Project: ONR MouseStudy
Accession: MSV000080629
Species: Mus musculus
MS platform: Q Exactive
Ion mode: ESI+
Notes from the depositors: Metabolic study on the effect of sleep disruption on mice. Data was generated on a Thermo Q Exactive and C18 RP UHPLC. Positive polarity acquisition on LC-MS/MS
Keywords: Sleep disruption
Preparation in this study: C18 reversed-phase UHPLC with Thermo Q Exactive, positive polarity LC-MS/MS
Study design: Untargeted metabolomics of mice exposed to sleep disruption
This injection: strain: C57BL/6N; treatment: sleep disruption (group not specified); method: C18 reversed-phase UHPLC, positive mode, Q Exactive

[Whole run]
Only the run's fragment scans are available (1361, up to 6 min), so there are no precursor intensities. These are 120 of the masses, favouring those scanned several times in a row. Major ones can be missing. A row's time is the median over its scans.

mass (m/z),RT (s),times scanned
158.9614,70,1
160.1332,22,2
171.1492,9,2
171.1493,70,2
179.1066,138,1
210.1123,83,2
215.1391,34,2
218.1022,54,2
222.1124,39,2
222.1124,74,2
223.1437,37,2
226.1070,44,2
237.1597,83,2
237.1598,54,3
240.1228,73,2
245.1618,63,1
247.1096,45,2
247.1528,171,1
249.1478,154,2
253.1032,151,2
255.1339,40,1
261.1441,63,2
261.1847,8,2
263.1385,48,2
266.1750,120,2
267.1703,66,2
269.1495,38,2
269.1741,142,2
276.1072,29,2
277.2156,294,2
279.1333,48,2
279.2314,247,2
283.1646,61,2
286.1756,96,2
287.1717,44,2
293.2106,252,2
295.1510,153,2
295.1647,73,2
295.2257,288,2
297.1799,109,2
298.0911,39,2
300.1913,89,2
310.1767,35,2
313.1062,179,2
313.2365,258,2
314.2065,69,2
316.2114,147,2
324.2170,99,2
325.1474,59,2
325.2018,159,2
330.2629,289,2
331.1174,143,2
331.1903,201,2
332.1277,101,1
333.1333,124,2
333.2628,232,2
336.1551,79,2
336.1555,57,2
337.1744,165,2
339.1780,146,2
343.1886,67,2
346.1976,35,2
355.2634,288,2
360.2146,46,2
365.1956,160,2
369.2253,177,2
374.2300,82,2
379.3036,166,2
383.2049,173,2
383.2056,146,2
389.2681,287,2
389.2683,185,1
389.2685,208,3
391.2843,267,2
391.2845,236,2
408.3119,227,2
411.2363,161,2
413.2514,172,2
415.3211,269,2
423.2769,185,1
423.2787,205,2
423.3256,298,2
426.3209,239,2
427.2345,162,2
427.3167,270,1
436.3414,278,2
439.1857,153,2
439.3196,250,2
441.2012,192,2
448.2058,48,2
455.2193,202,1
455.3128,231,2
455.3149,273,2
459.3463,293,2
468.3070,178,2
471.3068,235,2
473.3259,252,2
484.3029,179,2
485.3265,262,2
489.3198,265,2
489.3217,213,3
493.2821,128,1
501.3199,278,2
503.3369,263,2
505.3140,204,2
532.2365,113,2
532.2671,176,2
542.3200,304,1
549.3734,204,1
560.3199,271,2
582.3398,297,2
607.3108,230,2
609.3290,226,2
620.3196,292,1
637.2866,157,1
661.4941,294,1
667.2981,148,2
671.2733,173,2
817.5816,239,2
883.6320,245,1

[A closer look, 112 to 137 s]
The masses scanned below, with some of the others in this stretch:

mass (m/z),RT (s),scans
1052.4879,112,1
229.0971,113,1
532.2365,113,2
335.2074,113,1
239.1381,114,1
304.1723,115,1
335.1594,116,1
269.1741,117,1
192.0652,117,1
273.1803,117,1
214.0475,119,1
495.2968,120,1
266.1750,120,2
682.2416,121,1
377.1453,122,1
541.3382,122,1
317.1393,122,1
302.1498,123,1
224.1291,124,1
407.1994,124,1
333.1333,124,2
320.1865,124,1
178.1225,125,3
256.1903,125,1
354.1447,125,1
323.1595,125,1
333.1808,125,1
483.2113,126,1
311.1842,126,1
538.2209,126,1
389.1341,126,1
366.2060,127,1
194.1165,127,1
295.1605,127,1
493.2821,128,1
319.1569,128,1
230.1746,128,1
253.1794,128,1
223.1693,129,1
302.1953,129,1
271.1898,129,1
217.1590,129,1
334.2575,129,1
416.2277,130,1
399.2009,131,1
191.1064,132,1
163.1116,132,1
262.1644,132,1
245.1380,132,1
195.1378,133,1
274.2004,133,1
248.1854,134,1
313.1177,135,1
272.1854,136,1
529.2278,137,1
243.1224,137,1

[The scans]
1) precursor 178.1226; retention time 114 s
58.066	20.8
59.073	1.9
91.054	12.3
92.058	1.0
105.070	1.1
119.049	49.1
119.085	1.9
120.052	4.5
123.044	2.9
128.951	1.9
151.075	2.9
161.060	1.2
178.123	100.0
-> Composition C11H16NO+; not identified further. Confidence 1.00. Class: Benzene and substituted derivatives.
Peak formulas, by exact mass: 178.123: precursor | 119.049: C8H7O+ | 91.054: C7H7+ | 58.066: C3H8N+
Structure candidates for C11H16NO [M]+, most likely first: (3-formylphenyl)methyl-trimethylazanium, C[N+](C)(C)Cc1cccc(C=O)c1, p=0.34 | (2-formylphenyl)methyl-trimethylazanium, C[N+](C)(C)Cc1ccccc1C=O, p=0.27 | trimethyl(phenacyl)azanium, C[N+](C)(C)CC(=O)c1ccccc1, p=0.16 | (4-formylphenyl)methyl-trimethylazanium, C[N+](C)(C)Cc1ccc(C=O)cc1, p=0.04 | something else, p=0.19

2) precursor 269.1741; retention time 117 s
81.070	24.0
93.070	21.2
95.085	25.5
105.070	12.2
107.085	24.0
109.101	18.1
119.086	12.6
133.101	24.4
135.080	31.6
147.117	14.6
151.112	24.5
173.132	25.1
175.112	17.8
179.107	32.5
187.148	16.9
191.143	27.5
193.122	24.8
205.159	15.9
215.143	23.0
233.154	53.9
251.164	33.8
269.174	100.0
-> Composition C15H25O4+; not identified further. Confidence 1.00.
Peak formulas, by exact mass: 269.174: precursor | 251.164: C15H23O3+ | 233.154: C15H21O2+ | 215.143: C15H19O+ | 205.159: C14H21O+ | 193.122: C12H17O2+ | 191.143: C13H19O+ | 187.148: C14H19+ | 179.107: C11H15O2+ | 175.112: C12H15O+ | 173.132: C13H17+ | 151.112: C10H15O+ | 147.117: C11H15+ | 135.080: C9H11O+ | 119.086: C9H11+ | 109.101: C8H13+ | 107.085: C8H11+ | 105.070: C8H9+ | 95.085: C7H11+ | 93.070: C7H9+ | 81.070: C6H9+

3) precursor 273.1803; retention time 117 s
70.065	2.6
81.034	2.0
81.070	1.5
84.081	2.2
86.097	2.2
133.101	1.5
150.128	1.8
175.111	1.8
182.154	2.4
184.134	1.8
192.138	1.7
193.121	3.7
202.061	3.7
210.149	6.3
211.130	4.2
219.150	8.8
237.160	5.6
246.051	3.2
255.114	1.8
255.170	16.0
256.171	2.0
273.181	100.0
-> Likely formula C13H24N2O4 ([M+H]+, ion C13H25N2O4+). Confidence 0.86.
Peak formulas, by exact mass: 273.181: precursor | 255.170: C13H23N2O3+ | 237.160: C13H21N2O2+ | 219.150: C13H19N2O+ | 210.149: C12H20NO2+ | 193.121: C12H17O2+ | 192.138: C12H18NO+ | 184.134: C10H18NO2+ | 182.154: C11H20NO+ | 175.111: C12H15O+ | 150.128: C10H16N+ | 86.097: C5H12N+ | 84.081: C5H10N+ | 81.070: C6H9+ | 81.034: C5H5O+ | 70.065: C4H8N+

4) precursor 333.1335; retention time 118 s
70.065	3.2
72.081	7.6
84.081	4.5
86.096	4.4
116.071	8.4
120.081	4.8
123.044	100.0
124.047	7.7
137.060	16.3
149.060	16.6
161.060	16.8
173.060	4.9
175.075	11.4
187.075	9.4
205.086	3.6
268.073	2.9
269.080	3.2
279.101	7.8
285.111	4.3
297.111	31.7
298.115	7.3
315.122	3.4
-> Likely formula C18H20O6 ([M+H]+, ion C18H21O6+). Confidence 0.98.
Peak formulas, by exact mass: 297.111: C18H17O4+ | 285.111: C17H17O4+ | 279.101: C18H15O3+ | 187.075: C12H11O2+ | 175.075: C11H11O2+ | 173.060: C11H9O2+ | 161.060: C10H9O2+ | 149.060: C9H9O2+ | 137.060: C8H9O2+ | 123.044: C7H7O2+

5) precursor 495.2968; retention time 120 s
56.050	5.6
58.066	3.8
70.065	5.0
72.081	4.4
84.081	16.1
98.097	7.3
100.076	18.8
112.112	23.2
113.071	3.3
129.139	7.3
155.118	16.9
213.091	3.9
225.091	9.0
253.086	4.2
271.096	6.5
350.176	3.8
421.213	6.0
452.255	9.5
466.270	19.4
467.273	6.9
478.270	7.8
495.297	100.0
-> Likely formula C28H38N4O4 ([M+H]+, ion C28H39N4O4+). Confidence 0.95. Class: Macrolactams.
Peak formulas, by exact mass: 495.297: precursor | 478.270: C28H36N3O4+ | 466.270: C27H36N3O4+ | 452.255: C26H34N3O4+ | 421.213: C25H29N2O4+ | 350.176: C22H24NO3+ | 271.096: C16H15O4+ | 253.086: C16H13O3+ | 225.091: C15H13O2+ | 213.091: C14H13O2+ | 155.118: C8H15N2O+ | 129.139: C7H17N2+ | 113.071: C5H9N2O+ | 112.112: C7H14N+ | 100.076: C5H10NO+ | 98.097: C6H12N+ | 84.081: C5H10N+ | 72.081: C4H10N+ | 70.065: C4H8N+ | 58.066: C3H8N+ | 56.050: C3H6N+
Structure candidates for C28H38N4O4 [M+H]+, most likely first: O=C1CC2NCCCNCCCCN(CCCN1)C(=O)CCc1ccc(O)c(c1)Oc1ccc2cc1 (in silico), p=0.17 | O=C1CC2NCCCNCCCCN(CCCN1)C(=O)C(Cc1ccc(O)cc1)c1cc2ccc1O (in silico), p=0.03 | something else, p=0.80

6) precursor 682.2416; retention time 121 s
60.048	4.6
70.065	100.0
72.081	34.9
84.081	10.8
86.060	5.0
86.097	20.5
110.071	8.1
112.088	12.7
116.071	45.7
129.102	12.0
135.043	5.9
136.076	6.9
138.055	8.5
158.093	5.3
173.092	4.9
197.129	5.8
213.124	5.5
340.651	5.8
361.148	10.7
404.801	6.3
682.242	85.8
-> By mass alone: 116.071 C5H10NO2+, 110.071 C5H8N3+, 86.097 C5H12N+, 86.060 C4H8NO+, 84.081 C5H10N+, 72.081 C4H10N+, 70.065 C4H8N+. Often a marker: 86.097 (leucine or isoleucine immonium), 70.065 (proline immonium); isomers are possible.

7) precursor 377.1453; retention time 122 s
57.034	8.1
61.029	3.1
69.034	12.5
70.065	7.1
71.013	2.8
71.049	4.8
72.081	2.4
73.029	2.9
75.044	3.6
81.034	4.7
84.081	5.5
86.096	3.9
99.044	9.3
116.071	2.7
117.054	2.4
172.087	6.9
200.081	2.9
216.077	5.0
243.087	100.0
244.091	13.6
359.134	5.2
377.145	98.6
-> C17H20N4O6, seen as [M+H]+. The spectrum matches Riboflavin, Cc1cc2nc3c(O)nc(=O)nc-3n(CC(O)C(O)C(O)CO)c2cc1C (MSI level 2). A positional isomer or stereoisomer could give the same spectrum. Class: Organoheterocyclic compounds > Pteridines and derivatives.
Peak formulas, by exact mass: 377.145: precursor | 359.134: C17H19N4O5+ | 216.077: C11H10N3O2+ | 200.081: C11H10N3O+ | 172.087: C10H10N3+ | 117.054: C5H9O3+ | 99.044: C5H7O2+ | 81.034: C5H5O+ | 75.044: C3H7O2+ | 73.029: C3H5O2+ | 71.049: C4H7O+ | 71.013: C3H3O2+ | 69.034: C4H5O+ | 61.029: C2H5O2+ | 57.034: C3H5O+

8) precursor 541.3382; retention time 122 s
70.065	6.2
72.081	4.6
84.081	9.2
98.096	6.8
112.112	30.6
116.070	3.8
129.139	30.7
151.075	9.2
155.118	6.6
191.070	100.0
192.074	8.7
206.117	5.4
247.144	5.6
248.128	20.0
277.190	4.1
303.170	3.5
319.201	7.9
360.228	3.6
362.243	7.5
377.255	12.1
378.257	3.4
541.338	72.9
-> Likely formula C30H44N4O5 ([M+H]+, ion C30H45N4O5+). Confidence 0.90.
Peak formulas, by exact mass: 541.338: precursor | 377.255: C20H33N4O3+ | 362.243: C20H32N3O3+ | 319.201: C18H27N2O3+ | 277.190: C16H25N2O2+ | 248.128: C14H18NO3+ | 247.144: C14H19N2O2+ | 206.117: C12H16NO2+ | 191.070: C11H11O3+ | 155.118: C8H15N2O+ | 151.075: C9H11O2+ | 129.139: C7H17N2+ | 112.112: C7H14N+ | 98.096: C6H12N+ | 84.081: C5H10N+ | 72.081: C4H10N+ | 70.065: C4H8N+

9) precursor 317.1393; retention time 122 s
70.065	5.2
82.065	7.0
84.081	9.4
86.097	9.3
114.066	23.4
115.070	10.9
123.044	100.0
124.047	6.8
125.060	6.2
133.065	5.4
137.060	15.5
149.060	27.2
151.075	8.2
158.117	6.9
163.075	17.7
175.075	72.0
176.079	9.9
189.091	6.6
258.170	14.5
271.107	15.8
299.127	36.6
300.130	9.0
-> Composition C18H21O5+; not identified further. Confidence 1.00.
Peak formulas, by exact mass: 299.127: C18H19O4+ | 189.091: C12H13O2+ | 175.075: C11H11O2+ | 163.075: C10H11O2+ | 151.075: C9H11O2+ | 149.060: C9H9O2+ | 137.060: C8H9O2+ | 133.065: C9H9O+ | 125.060: C7H9O2+ | 123.044: C7H7O2+

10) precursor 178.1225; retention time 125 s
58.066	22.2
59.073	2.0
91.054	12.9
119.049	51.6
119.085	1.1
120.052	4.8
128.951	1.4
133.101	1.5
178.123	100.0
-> Composition C11H16NO+; not identified further. Confidence 1.00. Class: Benzene and substituted derivatives.
Peak formulas, by exact mass: 178.123: precursor | 119.049: C8H7O+ | 91.054: C7H7+ | 58.066: C3H8N+

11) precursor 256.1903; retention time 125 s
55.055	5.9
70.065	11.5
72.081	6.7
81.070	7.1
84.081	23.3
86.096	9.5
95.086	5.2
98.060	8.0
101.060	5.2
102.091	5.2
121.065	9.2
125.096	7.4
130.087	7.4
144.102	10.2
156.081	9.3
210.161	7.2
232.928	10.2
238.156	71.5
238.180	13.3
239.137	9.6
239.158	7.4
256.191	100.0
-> Best ion formula, uncertain: C14H26NO3+. Confidence 0.78.
Peak formulas, by exact mass: 256.191: precursor | 238.180: C14H24NO2+ | 238.156: C14H22O3+• | 144.102: C7H14NO2+ | 130.087: C6H12NO2+ | 125.096: C8H13O+ | 121.065: C8H9O+ | 102.091: C5H12NO+ | 101.060: C5H9O2+ | 98.060: C5H8NO+ | 95.086: C7H11+ | 86.096: C5H12N+ | 84.081: C5H10N+ | 81.070: C6H9+ | 72.081: C4H10N+ | 70.065: C4H8N+ | 55.055: C4H7+

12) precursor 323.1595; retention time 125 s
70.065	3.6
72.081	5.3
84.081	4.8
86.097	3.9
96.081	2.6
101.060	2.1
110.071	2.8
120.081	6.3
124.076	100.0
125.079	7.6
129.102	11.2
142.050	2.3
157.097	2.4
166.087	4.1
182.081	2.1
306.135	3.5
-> Best ion formula, uncertain: C16H23N2O5+. Confidence 0.70.
Peak formulas, by exact mass: 166.087: C9H12NO2+ | 129.102: C6H13N2O+ | 124.076: C7H10NO+ | 120.081: C8H10N+ | 84.081: C5H10N+ | 72.081: C4H10N+

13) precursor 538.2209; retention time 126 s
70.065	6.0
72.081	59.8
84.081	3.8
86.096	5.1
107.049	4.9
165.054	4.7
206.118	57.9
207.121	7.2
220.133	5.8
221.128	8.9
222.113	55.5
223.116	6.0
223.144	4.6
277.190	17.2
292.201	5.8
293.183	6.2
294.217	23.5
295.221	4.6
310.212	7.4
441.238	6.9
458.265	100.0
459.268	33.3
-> Likely formula C25H35N3O8S ([M+H]+, ion C25H36N3O8S+). Confidence 0.93.
Peak formulas, by exact mass: 458.265: C25H36N3O5+ | 441.238: C25H33N2O5+ | 310.212: C16H28N3O3+ | 294.217: C16H28N3O2+ | 292.201: C16H26N3O2+ | 277.190: C16H25N2O2+ | 223.144: C12H19N2O2+ | 222.113: C12H16NO3+ | 221.128: C12H17N2O2+ | 220.133: C13H18NO2+ | 206.118: C12H16NO2+ | 165.054: C9H9O3+ | 107.049: C7H7O+ | 86.096: C5H12N+ | 72.081: C4H10N+ | 70.065: C4H8N+

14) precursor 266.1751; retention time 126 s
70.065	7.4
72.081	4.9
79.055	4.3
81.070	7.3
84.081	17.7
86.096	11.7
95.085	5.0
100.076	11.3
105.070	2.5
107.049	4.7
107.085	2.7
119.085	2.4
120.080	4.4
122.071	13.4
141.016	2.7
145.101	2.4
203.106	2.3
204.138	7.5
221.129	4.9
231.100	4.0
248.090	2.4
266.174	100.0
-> Composition C15H24NO3+; not identified further. Confidence 0.94.
Peak formulas, by exact mass: 266.174: precursor | 204.138: C13H18NO+ | 203.106: C13H15O2+ | 145.101: C11H13+ | 119.085: C9H11+ | 107.085: C8H11+ | 107.049: C7H7O+ | 105.070: C8H9+ | 95.085: C7H11+ | 81.070: C6H9+ | 79.055: C6H7+

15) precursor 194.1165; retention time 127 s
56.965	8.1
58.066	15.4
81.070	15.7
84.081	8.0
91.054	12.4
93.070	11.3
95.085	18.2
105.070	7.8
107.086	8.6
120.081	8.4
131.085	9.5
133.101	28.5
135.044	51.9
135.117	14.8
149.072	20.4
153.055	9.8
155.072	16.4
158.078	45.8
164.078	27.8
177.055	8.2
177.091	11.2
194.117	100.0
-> Composition C11H16NO2+; not identified further. Confidence 0.99.
Peak formulas, by exact mass: 194.117: precursor | 177.091: C11H13O2+ | 135.117: C10H15+ | 135.044: C8H7O2+ | 131.085: C10H11+ | 120.081: C8H10N+ | 107.086: C8H11+ | 105.070: C8H9+ | 95.085: C7H11+ | 93.070: C7H9+ | 91.054: C7H7+ | 84.081: C5H10N+ | 81.070: C6H9+ | 58.066: C3H8N+

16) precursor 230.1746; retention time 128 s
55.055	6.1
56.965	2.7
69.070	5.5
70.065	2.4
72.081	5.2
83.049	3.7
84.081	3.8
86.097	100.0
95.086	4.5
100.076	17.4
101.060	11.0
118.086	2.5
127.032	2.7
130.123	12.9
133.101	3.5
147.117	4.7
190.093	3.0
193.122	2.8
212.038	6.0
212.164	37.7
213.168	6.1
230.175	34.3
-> Composition C12H24NO3+; not identified further. Confidence 0.99.
Peak formulas, by exact mass: 230.175: precursor | 212.164: C12H22NO2+ | 147.117: C11H15+ | 130.123: C7H16NO+ | 101.060: C5H9O2+ | 100.076: C5H10NO+ | 95.086: C7H11+ | 86.097: C5H12N+ | 72.081: C4H10N+ | 69.070: C5H9+ | 55.055: C4H7+

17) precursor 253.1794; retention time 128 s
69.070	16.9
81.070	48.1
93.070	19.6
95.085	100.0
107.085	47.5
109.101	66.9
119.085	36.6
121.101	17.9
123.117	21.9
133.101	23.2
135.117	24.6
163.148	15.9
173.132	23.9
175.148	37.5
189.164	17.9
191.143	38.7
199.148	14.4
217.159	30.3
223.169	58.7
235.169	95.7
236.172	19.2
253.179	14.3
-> Composition C15H25O3+; not identified further. Confidence 1.00.
Peak formulas, by exact mass: 253.179: precursor | 235.169: C15H23O2+ | 223.169: C14H23O2+ | 217.159: C15H21O+ | 199.148: C15H19+ | 191.143: C13H19O+ | 189.164: C14H21+ | 175.148: C13H19+ | 173.132: C13H17+ | 163.148: C12H19+ | 135.117: C10H15+ | 123.117: C9H15+ | 119.085: C9H11+ | 109.101: C8H13+ | 107.085: C8H11+ | 95.085: C7H11+ | 93.070: C7H9+ | 81.070: C6H9+ | 69.070: C5H9+

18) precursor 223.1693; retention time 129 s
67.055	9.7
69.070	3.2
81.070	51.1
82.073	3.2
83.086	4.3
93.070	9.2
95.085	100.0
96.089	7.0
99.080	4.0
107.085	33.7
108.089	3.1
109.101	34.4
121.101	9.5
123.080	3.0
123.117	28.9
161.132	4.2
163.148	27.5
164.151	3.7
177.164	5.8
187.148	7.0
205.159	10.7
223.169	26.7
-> Composition C14H23O2+; not identified further. Confidence 1.00.
Peak formulas, by exact mass: 223.169: precursor | 205.159: C14H21O+ | 187.148: C14H19+ | 177.164: C13H21+ | 163.148: C12H19+ | 161.132: C12H17+ | 123.117: C9H15+ | 109.101: C8H13+ | 107.085: C8H11+ | 99.080: C6H11O+ | 95.085: C7H11+ | 93.070: C7H9+ | 83.086: C6H11+ | 81.070: C6H9+ | 67.055: C5H7+

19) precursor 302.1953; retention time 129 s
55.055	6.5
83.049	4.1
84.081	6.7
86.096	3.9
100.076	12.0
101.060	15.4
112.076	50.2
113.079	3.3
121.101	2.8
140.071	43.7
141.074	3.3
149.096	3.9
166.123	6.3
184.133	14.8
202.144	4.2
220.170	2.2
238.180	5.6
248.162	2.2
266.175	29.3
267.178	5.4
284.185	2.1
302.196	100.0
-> Likely formula C15H27NO5 ([M+H]+, ion C15H28NO5+). Confidence 0.91.
Peak formulas, by exact mass: 302.196: precursor | 284.185: C15H26NO4+ | 266.175: C15H24NO3+ | 238.180: C14H24NO2+ | 220.170: C14H22NO+ | 202.144: C10H20NO3+ | 184.133: C10H18NO2+ | 166.123: C10H16NO+ | 149.096: C10H13O+ | 140.071: C7H10NO2+ | 112.076: C6H10NO+ | 101.060: C5H9O2+ | 100.076: C5H10NO+ | 86.096: C5H12N+ | 84.081: C5H10N+ | 83.049: C5H7O+ | 55.055: C4H7+

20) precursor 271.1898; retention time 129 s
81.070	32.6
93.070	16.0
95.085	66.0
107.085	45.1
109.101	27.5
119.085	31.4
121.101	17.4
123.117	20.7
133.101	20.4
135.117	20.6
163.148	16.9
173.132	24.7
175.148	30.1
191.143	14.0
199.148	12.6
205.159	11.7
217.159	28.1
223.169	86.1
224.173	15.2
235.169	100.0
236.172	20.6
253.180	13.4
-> Likely formula C15H26O4 ([M+H]+, ion C15H27O4+). Confidence 0.91.
Peak formulas, by exact mass: 253.180: C15H25O3+ | 235.169: C15H23O2+ | 223.169: C14H23O2+ | 217.159: C15H21O+ | 205.159: C14H21O+ | 199.148: C15H19+ | 191.143: C13H19O+ | 175.148: C13H19+ | 173.132: C13H17+ | 163.148: C12H19+ | 135.117: C10H15+ | 123.117: C9H15+ | 119.085: C9H11+ | 109.101: C8H13+ | 107.085: C8H11+ | 95.085: C7H11+ | 93.070: C7H9+ | 81.070: C6H9+
Structure candidates for C15H26O4 [M+H]+, most likely first: CC1CCC2C(C)(C)CC(C)(CO)C2(O)C1C(=O)O, p=0.05 | CC1(CO)C(O)CCC2(C)C1CCCC21OCCO1, p=0.05 | something else, p=0.90

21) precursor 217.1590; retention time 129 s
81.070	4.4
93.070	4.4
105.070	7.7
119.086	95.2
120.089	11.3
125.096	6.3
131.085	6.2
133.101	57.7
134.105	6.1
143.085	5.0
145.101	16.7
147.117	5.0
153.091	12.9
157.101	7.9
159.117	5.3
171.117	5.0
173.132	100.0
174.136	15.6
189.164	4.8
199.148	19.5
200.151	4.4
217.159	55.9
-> Composition C15H21O+; not identified further. Confidence 1.00.
Peak formulas, by exact mass: 217.159: precursor | 199.148: C15H19+ | 189.164: C14H21+ | 173.132: C13H17+ | 171.117: C13H15+ | 159.117: C12H15+ | 157.101: C12H13+ | 147.117: C11H15+ | 145.101: C11H13+ | 143.085: C11H11+ | 131.085: C10H11+ | 125.096: C8H13O+ | 119.086: C9H11+ | 105.070: C8H9+ | 93.070: C7H9+ | 81.070: C6H9+

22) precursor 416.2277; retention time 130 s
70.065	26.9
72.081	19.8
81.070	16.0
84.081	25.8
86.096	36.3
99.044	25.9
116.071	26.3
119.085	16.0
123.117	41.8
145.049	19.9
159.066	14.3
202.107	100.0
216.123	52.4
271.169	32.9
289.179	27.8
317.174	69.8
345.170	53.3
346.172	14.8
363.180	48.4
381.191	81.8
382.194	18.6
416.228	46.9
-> Composition C20H34NO8+; not identified further. Confidence 0.99.
Peak formulas, by exact mass: 416.228: precursor | 381.191: C20H29O7+ | 363.180: C20H27O6+ | 345.170: C20H25O5+ | 317.174: C19H25O4+ | 289.179: C18H25O3+ | 271.169: C18H23O2+ | 216.123: C10H18NO4+ | 202.107: C9H16NO4+ | 159.066: C7H11O4+ | 145.049: C6H9O4+ | 123.117: C9H15+ | 119.085: C9H11+ | 99.044: C5H7O2+ | 81.070: C6H9+

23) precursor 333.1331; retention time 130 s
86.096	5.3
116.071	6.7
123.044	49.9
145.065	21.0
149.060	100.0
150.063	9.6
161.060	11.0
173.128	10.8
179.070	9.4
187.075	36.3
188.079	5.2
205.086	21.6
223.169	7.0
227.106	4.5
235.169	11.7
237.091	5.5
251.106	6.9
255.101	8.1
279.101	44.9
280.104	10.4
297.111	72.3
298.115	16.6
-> Composition C18H21O6+; not identified further. Confidence 1.00.
Peak formulas, by exact mass: 297.111: C18H17O4+ | 279.101: C18H15O3+ | 255.101: C16H15O3+ | 251.106: C17H15O2+ | 237.091: C16H13O2+ | 227.106: C15H15O2+ | 205.086: C12H13O3+ | 187.075: C12H11O2+ | 179.070: C10H11O3+ | 161.060: C10H9O2+ | 149.060: C9H9O2+ | 145.065: C10H9O+ | 123.044: C7H7O2+

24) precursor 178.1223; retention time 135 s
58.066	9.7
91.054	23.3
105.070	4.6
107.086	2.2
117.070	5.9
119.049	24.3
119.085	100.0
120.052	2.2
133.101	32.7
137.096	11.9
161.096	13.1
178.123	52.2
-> Composition C11H16NO+; not identified further. Confidence 1.00.
Peak formulas, by exact mass: 178.123: precursor | 161.096: C11H13O+ | 137.096: C9H13O+ | 119.085: C9H11+ | 119.049: C8H7O+ | 117.070: C9H9+ | 105.070: C8H9+ | 91.054: C7H7+ | 58.066: C3H8N+

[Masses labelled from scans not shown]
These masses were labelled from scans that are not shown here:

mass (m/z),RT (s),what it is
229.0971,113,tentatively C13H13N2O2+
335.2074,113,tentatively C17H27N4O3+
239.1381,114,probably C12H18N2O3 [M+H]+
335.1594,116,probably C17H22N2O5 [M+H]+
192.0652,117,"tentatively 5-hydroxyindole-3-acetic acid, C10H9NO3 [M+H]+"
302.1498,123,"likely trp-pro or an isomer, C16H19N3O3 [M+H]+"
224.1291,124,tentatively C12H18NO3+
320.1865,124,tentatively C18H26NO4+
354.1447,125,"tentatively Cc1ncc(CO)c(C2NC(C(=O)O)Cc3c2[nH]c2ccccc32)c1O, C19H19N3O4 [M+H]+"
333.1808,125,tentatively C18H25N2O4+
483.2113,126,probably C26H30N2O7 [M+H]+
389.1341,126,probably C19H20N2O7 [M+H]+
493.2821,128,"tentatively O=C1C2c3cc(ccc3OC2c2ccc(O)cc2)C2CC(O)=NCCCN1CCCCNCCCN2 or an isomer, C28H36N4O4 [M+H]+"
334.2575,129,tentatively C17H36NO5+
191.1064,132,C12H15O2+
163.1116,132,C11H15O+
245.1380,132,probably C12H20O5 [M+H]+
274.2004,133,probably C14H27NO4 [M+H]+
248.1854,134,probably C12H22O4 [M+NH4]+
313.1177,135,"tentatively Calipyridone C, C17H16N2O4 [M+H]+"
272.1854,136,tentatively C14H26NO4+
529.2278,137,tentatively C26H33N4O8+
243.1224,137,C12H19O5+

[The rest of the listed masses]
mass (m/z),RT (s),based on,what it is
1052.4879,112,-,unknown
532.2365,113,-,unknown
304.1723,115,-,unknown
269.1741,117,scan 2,C15H25O4+
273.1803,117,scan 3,probably C13H24N2O4 [M+H]+
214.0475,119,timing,probably [M+Na]+ of the molecule that gives 192.0652 (tentatively 5-hydroxyindole-3-acetic acid)
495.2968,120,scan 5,probably C28H38N4O4 [M+H]+
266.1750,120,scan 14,C15H24NO3+
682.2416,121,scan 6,unknown
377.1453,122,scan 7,"putatively Riboflavin, C17H20N4O6 [M+H]+"
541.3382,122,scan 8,probably C30H44N4O5 [M+H]+
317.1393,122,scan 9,C18H21O5+
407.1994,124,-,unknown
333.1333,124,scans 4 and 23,probably C18H20O6 [M+H]+
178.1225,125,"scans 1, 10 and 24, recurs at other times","C11H16NO+ (perhaps background, or a peak's tail)"
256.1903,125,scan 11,tentatively C14H26NO3+
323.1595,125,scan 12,tentatively C16H23N2O5+
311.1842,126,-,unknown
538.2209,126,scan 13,probably C25H35N3O8S [M+H]+
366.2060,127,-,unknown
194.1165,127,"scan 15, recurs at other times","C11H16NO2+ (perhaps background, or a peak's tail)"
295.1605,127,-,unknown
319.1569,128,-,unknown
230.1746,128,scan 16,C12H24NO3+
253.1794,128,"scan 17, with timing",probably [M+H-H2O]+ of the molecule that gives 271.1898 (C15H26O4)
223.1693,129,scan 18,C14H23O2+
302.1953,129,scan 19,probably C15H27NO5 [M+H]+
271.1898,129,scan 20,probably C15H26O4 [M+H]+
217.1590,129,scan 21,C15H21O+
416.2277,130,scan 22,C20H34NO8+
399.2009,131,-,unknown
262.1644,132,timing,probably [M+NH4]+ of the molecule that gives 245.1380 (C12H20O5)
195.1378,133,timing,probably [M+H-2H2O]+ of the molecule that gives 248.1854 (C12H22O4)

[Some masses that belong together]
- At 117 s, 2 masses probably come from one molecule, tentatively 5-hydroxyindole-3-acetic acid (C10H9NO3): 192.0652 [M+H]+ and 214.0475 [M+Na]+.
- At 129 s, 2 masses probably come from one molecule, C15H26O4: 271.1898 [M+H]+ and 253.1794 [M+H-H2O]+.
- At 132 s, 2 masses probably come from one molecule, C12H20O5: 245.1380 [M+H]+ and 262.1644 [M+NH4]+.
- At 134 s, 2 masses probably come from one molecule, C12H22O4: 248.1854 [M+NH4]+ and 195.1378 [M+H-2H2O]+.